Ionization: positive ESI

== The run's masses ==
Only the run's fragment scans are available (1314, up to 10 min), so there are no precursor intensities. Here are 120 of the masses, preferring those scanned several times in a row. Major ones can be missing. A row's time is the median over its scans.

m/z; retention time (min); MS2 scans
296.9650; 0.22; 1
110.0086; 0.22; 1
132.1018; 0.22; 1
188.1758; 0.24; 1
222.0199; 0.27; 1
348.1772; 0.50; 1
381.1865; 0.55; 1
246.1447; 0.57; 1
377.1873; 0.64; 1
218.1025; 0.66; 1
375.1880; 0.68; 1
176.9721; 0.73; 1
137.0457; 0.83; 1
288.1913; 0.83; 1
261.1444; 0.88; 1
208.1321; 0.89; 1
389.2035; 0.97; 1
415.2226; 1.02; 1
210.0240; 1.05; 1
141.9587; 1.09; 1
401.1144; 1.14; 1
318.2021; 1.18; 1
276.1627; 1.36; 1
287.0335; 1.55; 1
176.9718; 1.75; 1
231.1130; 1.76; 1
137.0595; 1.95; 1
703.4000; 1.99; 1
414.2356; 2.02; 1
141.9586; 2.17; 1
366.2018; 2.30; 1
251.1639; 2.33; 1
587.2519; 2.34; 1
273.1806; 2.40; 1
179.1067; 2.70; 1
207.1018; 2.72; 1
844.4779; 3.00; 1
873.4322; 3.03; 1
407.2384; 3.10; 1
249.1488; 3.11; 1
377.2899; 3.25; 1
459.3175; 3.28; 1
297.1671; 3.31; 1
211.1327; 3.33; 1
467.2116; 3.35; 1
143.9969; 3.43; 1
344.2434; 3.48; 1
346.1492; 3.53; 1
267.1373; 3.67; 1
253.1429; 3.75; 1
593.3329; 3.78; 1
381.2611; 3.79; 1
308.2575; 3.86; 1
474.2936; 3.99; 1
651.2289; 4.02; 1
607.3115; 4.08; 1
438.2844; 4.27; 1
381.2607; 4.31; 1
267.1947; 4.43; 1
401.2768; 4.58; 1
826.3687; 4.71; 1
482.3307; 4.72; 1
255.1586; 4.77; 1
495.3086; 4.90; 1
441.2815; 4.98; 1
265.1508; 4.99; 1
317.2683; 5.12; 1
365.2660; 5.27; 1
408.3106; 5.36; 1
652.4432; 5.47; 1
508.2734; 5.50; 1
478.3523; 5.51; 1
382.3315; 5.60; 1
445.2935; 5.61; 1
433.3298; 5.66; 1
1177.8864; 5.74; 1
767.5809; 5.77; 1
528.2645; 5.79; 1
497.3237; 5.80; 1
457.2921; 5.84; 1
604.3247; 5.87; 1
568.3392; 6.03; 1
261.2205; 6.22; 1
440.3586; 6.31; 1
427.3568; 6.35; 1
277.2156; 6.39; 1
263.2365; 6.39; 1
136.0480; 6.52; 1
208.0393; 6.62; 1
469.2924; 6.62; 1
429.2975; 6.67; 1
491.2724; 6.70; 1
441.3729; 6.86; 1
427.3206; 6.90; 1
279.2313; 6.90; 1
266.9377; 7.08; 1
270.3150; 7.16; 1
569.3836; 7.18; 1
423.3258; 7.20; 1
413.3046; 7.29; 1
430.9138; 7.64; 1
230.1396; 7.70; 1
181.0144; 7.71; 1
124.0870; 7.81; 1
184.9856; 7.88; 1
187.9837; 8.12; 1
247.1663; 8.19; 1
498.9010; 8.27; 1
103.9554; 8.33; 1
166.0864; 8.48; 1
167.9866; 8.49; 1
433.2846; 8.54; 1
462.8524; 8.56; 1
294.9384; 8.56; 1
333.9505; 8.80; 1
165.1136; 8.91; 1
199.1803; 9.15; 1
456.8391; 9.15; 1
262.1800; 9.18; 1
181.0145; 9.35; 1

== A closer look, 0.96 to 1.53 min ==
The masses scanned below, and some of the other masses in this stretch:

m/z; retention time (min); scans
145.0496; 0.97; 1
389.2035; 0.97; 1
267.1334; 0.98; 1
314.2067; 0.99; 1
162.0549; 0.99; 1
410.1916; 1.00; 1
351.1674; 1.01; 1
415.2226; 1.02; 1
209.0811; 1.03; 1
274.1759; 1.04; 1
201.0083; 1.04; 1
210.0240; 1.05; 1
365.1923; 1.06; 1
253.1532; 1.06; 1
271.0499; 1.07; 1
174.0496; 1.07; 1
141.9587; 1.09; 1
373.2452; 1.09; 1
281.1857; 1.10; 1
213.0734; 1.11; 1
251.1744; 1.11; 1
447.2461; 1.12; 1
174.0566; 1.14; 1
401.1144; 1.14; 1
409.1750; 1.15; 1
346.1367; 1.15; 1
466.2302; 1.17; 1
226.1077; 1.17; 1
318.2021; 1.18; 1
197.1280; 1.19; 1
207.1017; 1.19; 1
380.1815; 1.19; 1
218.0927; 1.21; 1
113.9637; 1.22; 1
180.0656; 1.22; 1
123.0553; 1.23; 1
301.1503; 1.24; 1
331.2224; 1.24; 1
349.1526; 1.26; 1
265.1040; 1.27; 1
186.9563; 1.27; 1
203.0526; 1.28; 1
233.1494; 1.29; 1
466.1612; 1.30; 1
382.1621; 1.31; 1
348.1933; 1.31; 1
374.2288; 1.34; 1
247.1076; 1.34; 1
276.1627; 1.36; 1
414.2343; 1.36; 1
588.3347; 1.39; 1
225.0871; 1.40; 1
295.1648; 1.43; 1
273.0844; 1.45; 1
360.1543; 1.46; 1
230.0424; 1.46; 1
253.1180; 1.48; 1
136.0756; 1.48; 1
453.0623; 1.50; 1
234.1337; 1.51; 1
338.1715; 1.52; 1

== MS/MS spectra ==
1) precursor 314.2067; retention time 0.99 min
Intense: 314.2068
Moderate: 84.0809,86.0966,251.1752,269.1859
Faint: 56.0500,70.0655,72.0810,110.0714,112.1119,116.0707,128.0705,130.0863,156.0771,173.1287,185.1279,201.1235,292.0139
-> Tentative composition C15H28N3O4+.
Peak assignments:
  56.0500 = C3H6N+
  70.0655 = C4H8N+
  72.0810 = C4H10N+
  84.0809 = C5H10N+
  86.0966 = C5H12N+
  110.0714 = C5H8N3+
  112.1119 = C7H14N+
  116.0707 = C5H10NO2+ (loss of C10H18N2O2)
  128.0705 = C6H10NO2+ (loss of C9H18N2O2)
  130.0863 = C6H12NO2+ (loss of C9H16N2O2)
  156.0771 = C6H10N3O2+ (loss of C9H18O2)
  173.1287 = C8H17N2O2+ (loss of C7H11NO2)
  185.1279 = C9H17N2O2+ (loss of C6H11NO2)
  201.1235 = C9H17N2O3+ (loss of C6H11NO)
  251.1752 = C14H23N2O2+ (loss of CH5NO2)
  269.1859 = C14H25N2O3+ (loss of CH3NO)
  314.2068 = precursor

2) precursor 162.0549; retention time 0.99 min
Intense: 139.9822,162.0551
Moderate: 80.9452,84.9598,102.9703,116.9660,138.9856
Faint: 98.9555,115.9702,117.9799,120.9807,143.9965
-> Likely magnesium adduct ion: MgC3H12N3OS+.

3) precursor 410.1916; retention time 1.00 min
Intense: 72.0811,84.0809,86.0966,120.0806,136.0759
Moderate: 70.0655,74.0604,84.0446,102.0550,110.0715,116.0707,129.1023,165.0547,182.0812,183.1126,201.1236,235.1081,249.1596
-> C19H28N3O7+; most likely C19H27N3O7 as [M+H]+. No structure assigned.
Peak assignments:
  70.0655 = C4H8N+
  72.0811 = C4H10N+
  74.0604 = C3H8NO+
  84.0446 = C4H6NO+
  84.0809 = C5H10N+
  86.0966 = C5H12N+
  102.0550 = C4H8NO2+
  110.0715 = C5H8N3+
  116.0707 = C5H10NO2+
  120.0806 = C8H10N+
  129.1023 = C6H13N2O+
  136.0759 = C8H10NO+
  165.0547 = C9H9O3+
  182.0812 = C9H12NO3+
  183.1126 = C9H15N2O2+
  201.1236 = C9H17N2O3+
  235.1081 = C12H15N2O3+ (loss of C7H13NO4)
  249.1596 = C14H21N2O2+ (loss of C5H7NO5)
Possible structures for C19H27N3O7 [M+H]+ (probability):
  5% Leu-Asp-Tyr, CC(C)CC(N)C(=O)NC(CC(=O)O)C(=O)NC(Cc1ccc(O)cc1)C(=O)O
  4% Asp-Leu-Tyr, CC(C)CC(NC(=O)C(N)CC(=O)O)C(=O)NC(Cc1ccc(O)cc1)C(=O)O
  3% Glu-Val-Tyr, CC(C)C(NC(=O)C(N)CCC(=O)O)C(=O)NC(Cc1ccc(O)cc1)C(=O)O
  88% other

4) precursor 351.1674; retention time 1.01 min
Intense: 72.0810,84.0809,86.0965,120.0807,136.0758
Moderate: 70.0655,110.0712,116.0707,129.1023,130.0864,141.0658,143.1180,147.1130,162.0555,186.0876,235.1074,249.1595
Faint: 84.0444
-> Tentative composition C16H23N4O5+.
Peak assignments:
  70.0655 = C4H8N+
  72.0810 = C4H10N+
  84.0444 = C4H6NO+
  84.0809 = C5H10N+
  86.0965 = C5H12N+
  110.0712 = C5H8N3+
  116.0707 = C5H10NO2+
  120.0807 = C8H10N+
  129.1023 = C6H13N2O+
  130.0864 = C6H12NO2+
  136.0758 = C8H10NO+
  141.0658 = C6H9N2O2+
  143.1180 = C7H15N2O+
  147.1130 = C6H15N2O2+
  162.0555 = C9H8NO2+ (loss of C7H15N3O3)
  186.0876 = C7H12N3O3+ (loss of C9H11NO2)
  235.1074 = C12H15N2O3+ (loss of C4H8N2O2)
  249.1595 = C14H21N2O2+ (loss of C2H2N2O3)
Possible structures for C16H22N4O5 [M+H]+ (probability):
  10% Gly-Gln-Phe, NCC(=O)NC(CCC(N)=O)C(=O)NC(Cc1ccccc1)C(=O)O
  90% other

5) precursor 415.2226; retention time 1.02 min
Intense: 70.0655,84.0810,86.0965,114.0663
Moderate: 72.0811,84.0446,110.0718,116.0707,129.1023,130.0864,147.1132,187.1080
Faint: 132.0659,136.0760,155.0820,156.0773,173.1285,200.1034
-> Fragments with one fitting formula: 147.1132 C6H15N2O2+, 136.0760 C8H10NO+, 132.0659 C5H10NO3+, 130.0864 C6H12NO2+, 129.1023 C6H13N2O+, 116.0707 C5H10NO2+, 114.0663 C4H8N3O+, 86.0965 C5H12N+, 84.0810 C5H10N+, 84.0446 C4H6NO+, 72.0811 C4H10N+, 70.0655 C4H8N+.

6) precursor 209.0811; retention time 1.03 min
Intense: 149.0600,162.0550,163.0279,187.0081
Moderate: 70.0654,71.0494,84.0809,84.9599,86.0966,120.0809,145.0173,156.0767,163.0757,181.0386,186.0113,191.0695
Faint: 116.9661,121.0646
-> Mass differences fit CH2O2 to 163.0757, C2H4O2 to 149.0600. Fragments with one fitting formula: 156.0767 C6H10N3O2+, 71.0494 C4H7O+, 70.0654 C4H8N+.

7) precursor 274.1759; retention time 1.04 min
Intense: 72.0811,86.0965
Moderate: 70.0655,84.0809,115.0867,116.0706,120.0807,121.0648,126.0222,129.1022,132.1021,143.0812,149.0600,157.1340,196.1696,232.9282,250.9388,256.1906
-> C12H24N3O4+; most likely C12H23N3O4 as [M+H]+. No structure assigned.
Peak assignments:
  70.0655 = C4H8N+
  72.0811 = C4H10N+
  84.0809 = C5H10N+ (loss of C7H14N2O4)
  86.0965 = C5H12N+ (loss of C7H12N2O4)
  115.0867 = C5H11N2O+ (loss of C7H13NO3)
  116.0706 = C5H10NO2+ (loss of C7H14N2O2)
  120.0807 = C8H10N+
  121.0648 = C8H9O+
  129.1022 = C6H13N2O+ (loss of C6H11NO3)
  132.1021 = C6H14NO2+ (loss of C6H10N2O2)
  143.0812 = C6H11N2O2+ (loss of C6H13NO2)
  149.0600 = C9H9O2+
  157.1340 = C8H17N2O+ (loss of C4H7NO3)

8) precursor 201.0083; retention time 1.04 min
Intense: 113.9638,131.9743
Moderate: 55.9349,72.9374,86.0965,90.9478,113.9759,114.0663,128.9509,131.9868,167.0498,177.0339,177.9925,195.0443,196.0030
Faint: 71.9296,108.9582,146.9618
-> Likely inorganic or metal-containing ion.

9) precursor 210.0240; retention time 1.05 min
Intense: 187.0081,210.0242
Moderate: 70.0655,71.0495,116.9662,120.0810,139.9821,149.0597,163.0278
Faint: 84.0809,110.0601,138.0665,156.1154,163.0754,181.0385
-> Not annotated.

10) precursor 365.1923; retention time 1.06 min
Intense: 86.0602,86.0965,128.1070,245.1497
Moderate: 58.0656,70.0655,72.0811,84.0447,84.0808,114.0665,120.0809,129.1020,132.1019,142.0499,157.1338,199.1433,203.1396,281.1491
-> C15H29N2O8+; most likely C15H28N2O8 as [M+H]+. No structure assigned. This scan alone may not settle the call.
Peak assignments:
  58.0656 = C3H8N+
  70.0655 = C4H8N+
  72.0811 = C4H10N+
  84.0447 = C4H6NO+
  84.0808 = C5H10N+
  86.0602 = C4H8NO+
  86.0965 = C5H12N+
  120.0809 = C8H10N+
  128.1070 = C7H14NO+
  129.1020 = C6H13N2O+
  132.1019 = C6H14NO2+
  142.0499 = C6H8NO3+
  157.1338 = C8H17N2O+
  199.1433 = C10H19N2O2+ (loss of C5H10O6)
  203.1396 = C9H19N2O3+ (loss of C6H10O5)
  245.1497 = C11H21N2O4+ (loss of C4H8O4)
  281.1491 = C14H21N2O4+

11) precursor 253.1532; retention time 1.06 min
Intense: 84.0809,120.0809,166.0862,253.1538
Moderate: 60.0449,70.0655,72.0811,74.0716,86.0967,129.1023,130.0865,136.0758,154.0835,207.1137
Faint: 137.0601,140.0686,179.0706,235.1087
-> C11H22N2NaO3+; most likely C11H22N2O3 as [M+Na]+. No structure assigned. Class: Carboxylic acids and derivatives.
Peak assignments:
  60.0449 = C2H6NO+ (loss of C9H16NNaO2)
  70.0655 = C4H8N+ (loss of C7H14NNaO3)
  72.0811 = C4H10N+ (loss of C7H12NNaO3)
  84.0809 = C5H10N+ (loss of C6H12NNaO3)
  86.0967 = C5H12N+ (loss of C6H10NNaO3)
  120.0809 = C8H10N+
  129.1023 = C6H13N2O+ (loss of C5H9NaO2)
  130.0865 = C6H12NO2+ (loss of C5H10NNaO)
  136.0758 = C8H10NO+
  137.0601 = C8H9O2+
  140.0686 = C5H11NNaO2+ (loss of C6H11NO)
  154.0835 = C6H13NNaO2+ (loss of C5H9NO)
  166.0862 = C9H12NO2+
  253.1538 = precursor

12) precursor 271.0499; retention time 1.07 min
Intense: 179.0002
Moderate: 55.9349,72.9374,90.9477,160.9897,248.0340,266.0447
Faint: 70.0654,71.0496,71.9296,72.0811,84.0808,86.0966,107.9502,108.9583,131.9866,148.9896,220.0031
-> Likely iron adduct ion: FeC10H17NO4+.

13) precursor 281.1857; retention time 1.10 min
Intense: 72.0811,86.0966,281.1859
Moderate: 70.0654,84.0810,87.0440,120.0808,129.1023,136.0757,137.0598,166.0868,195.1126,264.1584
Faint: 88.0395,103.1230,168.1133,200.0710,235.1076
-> C15H25N2O3+; most likely C15H24N2O3 as [M+H]+. No structure assigned.
Peak assignments:
  70.0654 = C4H8N+
  72.0811 = C4H10N+
  84.0810 = C5H10N+ (loss of C10H15NO3)
  86.0966 = C5H12N+ (loss of C10H13NO3)
  87.0440 = C4H7O2+ (loss of C11H18N2O)
  88.0395 = C3H6NO2+ (loss of C12H19NO)
  103.1230 = C5H15N2+ (loss of C10H10O3)
  120.0808 = C8H10N+ (loss of C7H15NO3)
  129.1023 = C6H13N2O+ (loss of C9H12O2)
  136.0757 = C8H10NO+ (loss of C7H15NO2)
  137.0598 = C8H9O2+ (loss of C7H16N2O)
  166.0868 = C9H12NO2+ (loss of C6H13NO)
  195.1126 = C10H15N2O2+ (loss of C5H10O)
  264.1584 = C15H22NO3+ (loss of NH3)
  281.1859 = precursor
Possible structures for C15H24N2O3 [M+H]+ (probability):
  19% COc1cc(CCC(=O)NCCCCCN)ccc1O (in silico)
  81% other

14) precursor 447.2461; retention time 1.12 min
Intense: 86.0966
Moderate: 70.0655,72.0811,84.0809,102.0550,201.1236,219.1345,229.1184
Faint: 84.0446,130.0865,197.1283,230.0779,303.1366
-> C19H35N4O8+; most likely C19H34N4O8 as [M+H]+. No structure assigned.
Peak assignments:
  70.0655 = C4H8N+
  72.0811 = C4H10N+
  84.0446 = C4H6NO+
  84.0809 = C5H10N+
  86.0966 = C5H12N+
  102.0550 = C4H8NO2+
  130.0865 = C6H12NO2+
  197.1283 = C10H17N2O2+
  201.1236 = C9H17N2O3+
  219.1345 = C9H19N2O4+
  229.1184 = C10H17N2O4+
  230.0779 = C8H12N3O5+
Possible structures for C19H34N4O8 [M+H]+ (probability):
  16% CCC(C)C(NC(=O)C(CCC(=O)O)NC(=O)C(N)C(C)C)C(=O)NC(CO)C(=O)O (in silico)
  84% other

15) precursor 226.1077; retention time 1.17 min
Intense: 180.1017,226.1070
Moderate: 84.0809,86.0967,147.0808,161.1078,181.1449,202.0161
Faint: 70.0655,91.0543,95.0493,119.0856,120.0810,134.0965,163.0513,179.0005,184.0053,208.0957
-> C11H16NO4+; most likely C11H15NO4 as [M+H]+. No structure assigned.
Peak assignments:
  70.0655 = C4H8N+ (loss of C7H8O4)
  84.0809 = C5H10N+ (loss of C6H6O4)
  86.0967 = C5H12N+ (loss of C6H4O4)
  91.0543 = C7H7+ (loss of C4H9NO4)
  95.0493 = C6H7O+ (loss of C5H9NO3)
  119.0856 = C9H11+ (loss of C2H5NO4)
  120.0810 = C8H10N+ (loss of C3H6O4)
  134.0965 = C9H12N+ (loss of C2H4O4)
  147.0808 = C10H11O+ (loss of CH5NO3)
  180.1017 = C10H14NO2+ (loss of CH2O2)
  226.1070 = precursor

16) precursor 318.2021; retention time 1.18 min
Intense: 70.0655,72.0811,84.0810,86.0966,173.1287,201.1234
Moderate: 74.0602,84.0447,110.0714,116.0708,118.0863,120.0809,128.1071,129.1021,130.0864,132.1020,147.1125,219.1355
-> C14H28N3O5+; most likely C14H27N3O5 as [M+H]+. No structure assigned.
Peak assignments:
  70.0655 = C4H8N+
  72.0811 = C4H10N+
  74.0602 = C3H8NO+
  84.0447 = C4H6NO+
  84.0810 = C5H10N+
  86.0966 = C5H12N+
  110.0714 = C5H8N3+
  116.0708 = C5H10NO2+
  118.0863 = C5H12NO2+
  120.0809 = C8H10N+
  128.1071 = C7H14NO+ (loss of C7H14N2O4)
  129.1021 = C6H13N2O+ (loss of C8H15NO4)
  130.0864 = C6H12NO2+ (loss of C8H16N2O3)
  132.1020 = C6H14NO2+ (loss of C8H14N2O3)
  147.1125 = C6H15N2O2+ (loss of C8H13NO3)
  173.1287 = C8H17N2O2+ (loss of C6H11NO3)
  201.1234 = C9H17N2O3+ (loss of C5H11NO2)

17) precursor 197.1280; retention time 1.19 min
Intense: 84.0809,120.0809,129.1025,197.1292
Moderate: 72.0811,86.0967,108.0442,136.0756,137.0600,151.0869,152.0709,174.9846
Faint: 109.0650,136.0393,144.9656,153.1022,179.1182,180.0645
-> Composition C10H17N2O2+; not identified further.
Peak assignments:
  72.0811 = C4H10N+ (loss of C6H7NO2)
  84.0809 = C5H10N+ (loss of C5H7NO2)
  86.0967 = C5H12N+ (loss of C5H5NO2)
  108.0442 = C6H6NO+ (loss of C4H11NO)
  109.0650 = C7H9O+ (loss of C3H8N2O)
  120.0809 = C8H10N+ (loss of C2H7NO2)
  129.1025 = C6H13N2O+ (loss of C4H4O)
  136.0756 = C8H10NO+ (loss of C2H7NO)
  137.0600 = C8H9O2+ (loss of C2H8N2)
  151.0869 = C8H11N2O+ (loss of C2H6O)
  152.0709 = C8H10NO2+ (loss of C2H7N)
  153.1022 = C8H13N2O+ (loss of C2H4O)
  179.1182 = C10H15N2O+ (loss of H2O)
  197.1292 = precursor

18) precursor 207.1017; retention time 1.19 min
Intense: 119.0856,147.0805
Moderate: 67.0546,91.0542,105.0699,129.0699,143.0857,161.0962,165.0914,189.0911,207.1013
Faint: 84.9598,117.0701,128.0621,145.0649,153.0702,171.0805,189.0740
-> Composition C12H15O3+; not identified further.
Peak assignments:
  67.0546 = C5H7+ (loss of C7H8O3)
  91.0542 = C7H7+ (loss of C5H8O3)
  105.0699 = C8H9+ (loss of C4H6O3)
  117.0701 = C9H9+ (loss of C3H6O3)
  119.0856 = C9H11+ (loss of C3H4O3)
  129.0699 = C10H9+ (loss of C2H6O3)
  143.0857 = C11H11+ (loss of CH2O2 + H2O)
  145.0649 = C10H9O+ (loss of C2H6O2)
  147.0805 = C10H11O+ (loss of C2H4O2)
  153.0702 = C12H9+ (loss of 3 H2O)
  161.0962 = C11H13O+ (loss of CH2O2)
  165.0914 = C10H13O2+ (loss of C2H2O)
  171.0805 = C12H11O+ (loss of 2 H2O)
  189.0911 = C12H13O2+ (loss of H2O)
  207.1013 = precursor
Possible structures for C12H14O3 [M+H]+ (probability):
  6% CC(=O)C=CC=CC=CC1CCC(=O)O1 (in silico)
  6% 1,5,5a,6,7,8a,9,9a-octahydroazuleno[6,7-b]furan-2,8-dione, O=C1CC2CC3C(=O)CCC3CC=C2O1
  88% other

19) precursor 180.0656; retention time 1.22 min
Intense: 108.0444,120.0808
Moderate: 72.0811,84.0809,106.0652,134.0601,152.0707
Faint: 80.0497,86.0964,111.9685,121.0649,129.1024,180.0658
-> Composition C9H10NO3+; not identified further.
Peak assignments:
  80.0497 = C5H6N+ (loss of C4H4O3)
  106.0652 = C7H8N+ (loss of C2H2O3)
  108.0444 = C6H6NO+ (loss of C3H4O2)
  121.0649 = C8H9O+ (loss of CHNO2)
  134.0601 = C8H8NO+ (loss of CH2O2)
  152.0707 = C8H10NO2+ (loss of CO)
  180.0658 = precursor
Possible structures (probability):
  12% 2-[2-formyl-5-(hydroxymethyl)pyrrol-1-yl]propanoic acid, CC(C(=O)O)n1c(C=O)ccc1CO as [M+H-H2O]+ (in silico)
  8% CC1C(=O)OCc2ccc(C=O)n21 as [M+H]+
  80% other

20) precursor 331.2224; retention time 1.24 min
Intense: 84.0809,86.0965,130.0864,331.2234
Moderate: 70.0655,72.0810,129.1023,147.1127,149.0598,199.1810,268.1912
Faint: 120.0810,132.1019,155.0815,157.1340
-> C16H31N2O5+; most likely C16H30N2O5 as [M+H]+. No structure assigned.
Peak assignments:
  70.0655 = C4H8N+
  72.0810 = C4H10N+
  84.0809 = C5H10N+
  86.0965 = C5H12N+
  120.0810 = C8H10N+
  129.1023 = C6H13N2O+
  130.0864 = C6H12NO2+
  132.1019 = C6H14NO2+ (loss of C10H17NO3)
  147.1127 = C6H15N2O2+ (loss of C10H16O3)
  149.0598 = C9H9O2+
  155.0815 = C7H11N2O2+ (loss of C9H20O3)
  157.1340 = C8H17N2O+ (loss of C8H14O4)
  199.1810 = C11H23N2O+ (loss of C5H8O4)
  268.1912 = C15H26NO3+ (loss of CH5NO2)
  331.2234 = precursor
Possible structures for C16H30N2O5 [M+H]+ (probability):
  12% NC(CCCCNC(=O)CCCCCCCCC(=O)O)C(=O)O (in silico)
  7% NCCCCC(NC(=O)CCCCCCCCC(=O)O)C(=O)O (in silico)
  81% other

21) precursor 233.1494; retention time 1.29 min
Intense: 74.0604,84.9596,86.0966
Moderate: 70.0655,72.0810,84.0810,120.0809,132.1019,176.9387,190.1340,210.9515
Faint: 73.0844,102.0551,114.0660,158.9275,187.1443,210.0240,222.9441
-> C10H21N2O4+; most likely C10H20N2O4 as [M+H]+. No structure assigned.
Peak assignments:
  70.0655 = C4H8N+ (loss of C6H13NO4)
  72.0810 = C4H10N+ (loss of C6H11NO4)
  74.0604 = C3H8NO+ (loss of C7H13NO3)
  84.0810 = C5H10N+ (loss of C5H11NO4)
  86.0966 = C5H12N+ (loss of C5H9NO4)
  102.0551 = C4H8NO2+ (loss of C6H13NO2)
  120.0809 = C8H10N+
  132.1019 = C6H14NO2+ (loss of C4H7NO2)
  187.1443 = C9H19N2O2+ (loss of CH2O2)
Possible structures for C10H20N2O4 [M+H]+ (probability):
  17% Threonylleucine, CC(C)CC(NC(=O)C(N)C(C)O)C(=O)O
  8% Thr-Ile, CCC(C)C(NC(=O)C(N)C(C)O)C(=O)O
  75% other

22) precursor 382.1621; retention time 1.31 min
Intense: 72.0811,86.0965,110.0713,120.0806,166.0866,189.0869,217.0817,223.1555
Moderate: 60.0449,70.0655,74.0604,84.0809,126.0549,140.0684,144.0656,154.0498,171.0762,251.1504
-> C17H24N3O7+; most likely C17H23N3O7 as [M+H]+. No structure assigned.
Peak assignments:
  60.0449 = C2H6NO+
  70.0655 = C4H8N+
  72.0811 = C4H10N+
  74.0604 = C3H8NO+
  84.0809 = C5H10N+
  86.0965 = C5H12N+
  110.0713 = C5H8N3+
  120.0806 = C8H10N+
  126.0549 = C6H8NO2+
  144.0656 = C6H10NO3+
  154.0498 = C7H8NO3+
  166.0866 = C9H12NO2+
  171.0762 = C7H11N2O3+
  189.0869 = C7H13N2O4+ (loss of C10H11NO3)
  217.0817 = C8H13N2O5+ (loss of C9H11NO2)
  251.1504 = C14H21NO3+•
Possible structures for C17H23N3O7 [M+H]+ (probability):
  48% Ser-Glu-Phe, NC(CO)C(=O)NC(CCC(=O)O)C(=O)NC(Cc1ccccc1)C(=O)O
  52% other

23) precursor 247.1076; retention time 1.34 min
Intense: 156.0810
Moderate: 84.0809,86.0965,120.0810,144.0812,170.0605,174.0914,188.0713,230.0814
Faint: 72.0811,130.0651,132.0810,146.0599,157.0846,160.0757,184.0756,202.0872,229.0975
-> C13H15N2O3+; most likely C13H14N2O3 as [M+H]+. No structure assigned.
Peak assignments:
  72.0811 = C4H10N+ (loss of C9H5NO3)
  84.0809 = C5H10N+ (loss of C8H5NO3)
  120.0810 = C8H10N+ (loss of C5H5NO3)
  130.0651 = C9H8N+ (loss of C4H7NO3)
  132.0810 = C9H10N+ (loss of C4H5NO3)
  144.0812 = C10H10N+ (loss of C3H5NO3)
  146.0599 = C9H8NO+ (loss of C4H7NO2)
  156.0810 = C11H10N+ (loss of C2H5NO3)
  160.0757 = C10H10NO+ (loss of C3H5NO2)
  170.0605 = C11H8NO+ (loss of C2H7NO2)
  174.0914 = C11H12NO+ (loss of C2H3NO2)
  184.0756 = C12H10NO+ (loss of CH5NO2)
  188.0713 = C11H10NO2+ (loss of C2H5NO)
  202.0872 = C12H12NO2+ (loss of CH3NO)
  229.0975 = C13H13N2O2+ (loss of H2O)
  230.0814 = C13H12NO3+ (loss of NH3)
Possible structures for C13H14N2O3 [M+H]+ (probability):
  43% O=C(O)C1Cc2c([nH]c3ccccc23)C(CO)N1
  4% 2-amino-5-(1H-indol-3-yl)-4-oxopentanoic acid, NC(CC(=O)Cc1c[nH]c2ccccc12)C(=O)O
  53% other

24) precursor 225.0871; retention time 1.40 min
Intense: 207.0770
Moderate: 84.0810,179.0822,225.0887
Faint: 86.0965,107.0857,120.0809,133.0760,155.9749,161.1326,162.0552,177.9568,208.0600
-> C10H13N2O4+; most likely C10H12N2O4 as [M+H]+. No structure assigned.
Peak assignments:
  84.0810 = C5H10N+ (loss of C5H3NO4)
  107.0857 = C8H11+ (loss of C2H2N2O4)
  120.0809 = C8H10N+ (loss of C2H3NO4)
  133.0760 = C8H9N2+ (loss of C2H4O4)
  162.0552 = C9H8NO2+ (loss of CH5NO2)
  179.0822 = C9H11N2O2+ (loss of CH2O2)
  207.0770 = C10H11N2O3+ (loss of H2O)
  208.0600 = C10H10NO4+ (loss of NH3)
  225.0887 = precursor

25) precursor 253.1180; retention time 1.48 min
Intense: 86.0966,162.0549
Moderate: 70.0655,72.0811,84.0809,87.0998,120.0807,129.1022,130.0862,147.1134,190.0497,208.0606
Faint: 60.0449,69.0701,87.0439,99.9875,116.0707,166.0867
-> Composition C12H17N2O4+; not identified further.
Peak assignments:
  60.0449 = C2H6NO+ (loss of C10H11NO3)
  69.0701 = C5H9+ (loss of C7H8N2O4)
  70.0655 = C4H8N+ (loss of C8H9NO4)
  72.0811 = C4H10N+ (loss of C8H7NO4)
  84.0809 = C5H10N+ (loss of C7H7NO4)
  86.0966 = C5H12N+ (loss of C7H5NO4)
  87.0439 = C4H7O2+ (loss of C8H10N2O2)
  116.0707 = C5H10NO2+ (loss of C7H7NO2)
  120.0807 = C8H10N+ (loss of C4H7NO4)
  129.1022 = C6H13N2O+ (loss of C6H4O3)
  130.0862 = C6H12NO2+ (loss of C6H5NO2)
  162.0549 = C9H8NO2+ (loss of C3H9NO2)
  166.0867 = C9H12NO2+ (loss of C3H5NO2)
  190.0497 = C10H8NO3+
  208.0606 = C10H10NO4+ (loss of C2H7N)

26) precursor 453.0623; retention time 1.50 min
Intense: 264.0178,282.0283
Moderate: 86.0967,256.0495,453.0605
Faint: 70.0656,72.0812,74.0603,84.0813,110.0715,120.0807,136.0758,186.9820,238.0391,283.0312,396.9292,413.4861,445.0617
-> Fragments with one fitting formula: 136.0758 C8H10NO+, 120.0807 C8H10N+, 86.0967 C5H12N+, 84.0813 C5H10N+, 74.0603 C3H8NO+, 72.0812 C4H10N+, 70.0656 C4H8N+.

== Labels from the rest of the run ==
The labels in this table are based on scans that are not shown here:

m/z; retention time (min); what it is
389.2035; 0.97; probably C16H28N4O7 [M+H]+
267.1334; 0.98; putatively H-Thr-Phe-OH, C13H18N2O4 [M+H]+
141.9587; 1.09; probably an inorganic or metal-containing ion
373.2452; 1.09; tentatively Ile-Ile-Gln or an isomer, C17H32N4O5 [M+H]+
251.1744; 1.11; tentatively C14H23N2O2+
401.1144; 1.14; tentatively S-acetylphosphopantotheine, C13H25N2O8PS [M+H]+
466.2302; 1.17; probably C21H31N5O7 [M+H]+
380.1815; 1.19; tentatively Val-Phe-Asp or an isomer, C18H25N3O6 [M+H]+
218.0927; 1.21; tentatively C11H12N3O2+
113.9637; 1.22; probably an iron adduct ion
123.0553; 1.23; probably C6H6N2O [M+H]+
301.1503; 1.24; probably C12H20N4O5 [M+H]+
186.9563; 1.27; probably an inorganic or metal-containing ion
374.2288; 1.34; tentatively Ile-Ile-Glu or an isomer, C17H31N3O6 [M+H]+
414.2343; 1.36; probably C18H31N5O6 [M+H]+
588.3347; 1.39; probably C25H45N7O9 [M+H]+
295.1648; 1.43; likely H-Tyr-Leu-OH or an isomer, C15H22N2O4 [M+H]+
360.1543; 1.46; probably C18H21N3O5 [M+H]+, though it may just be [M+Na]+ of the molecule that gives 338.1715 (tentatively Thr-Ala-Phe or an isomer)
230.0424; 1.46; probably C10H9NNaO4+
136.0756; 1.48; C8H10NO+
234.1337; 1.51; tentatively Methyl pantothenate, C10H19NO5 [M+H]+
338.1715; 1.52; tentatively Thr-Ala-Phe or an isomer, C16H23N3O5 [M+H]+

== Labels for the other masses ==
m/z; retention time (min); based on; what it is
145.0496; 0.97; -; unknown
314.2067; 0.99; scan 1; tentatively C15H28N3O4+
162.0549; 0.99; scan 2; probably a magnesium adduct ion
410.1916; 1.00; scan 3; probably C19H27N3O7 [M+H]+
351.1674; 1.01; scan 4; tentatively C16H23N4O5+
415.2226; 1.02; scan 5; unknown
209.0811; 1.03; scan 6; unknown
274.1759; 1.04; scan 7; probably C12H23N3O4 [M+H]+
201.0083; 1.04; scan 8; probably an inorganic or metal-containing ion
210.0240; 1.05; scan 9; unknown
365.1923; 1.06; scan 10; probably C15H28N2O8 [M+H]+
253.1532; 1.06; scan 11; probably C11H22N2O3 [M+Na]+
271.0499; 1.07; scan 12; probably an iron adduct ion
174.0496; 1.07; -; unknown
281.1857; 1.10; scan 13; probably C15H24N2O3 [M+H]+
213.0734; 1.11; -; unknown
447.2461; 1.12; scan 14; probably C19H34N4O8 [M+H]+
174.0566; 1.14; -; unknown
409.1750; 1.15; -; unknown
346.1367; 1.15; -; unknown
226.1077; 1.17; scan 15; probably C11H15NO4 [M+H]+
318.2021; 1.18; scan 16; probably C14H27N3O5 [M+H]+
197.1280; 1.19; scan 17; C10H17N2O2+
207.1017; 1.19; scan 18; C12H15O3+
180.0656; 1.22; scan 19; C9H10NO3+
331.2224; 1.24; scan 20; probably C16H30N2O5 [M+H]+
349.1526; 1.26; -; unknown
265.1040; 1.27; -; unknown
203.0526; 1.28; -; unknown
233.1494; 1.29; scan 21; probably C10H20N2O4 [M+H]+
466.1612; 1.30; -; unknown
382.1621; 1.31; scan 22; probably C17H23N3O7 [M+H]+
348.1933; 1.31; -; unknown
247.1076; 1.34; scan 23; probably C13H14N2O3 [M+H]+
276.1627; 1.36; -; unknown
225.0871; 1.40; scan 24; probably C10H12N2O4 [M+H]+
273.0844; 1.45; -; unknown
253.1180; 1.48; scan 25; C12H17N2O4+
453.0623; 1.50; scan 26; unknown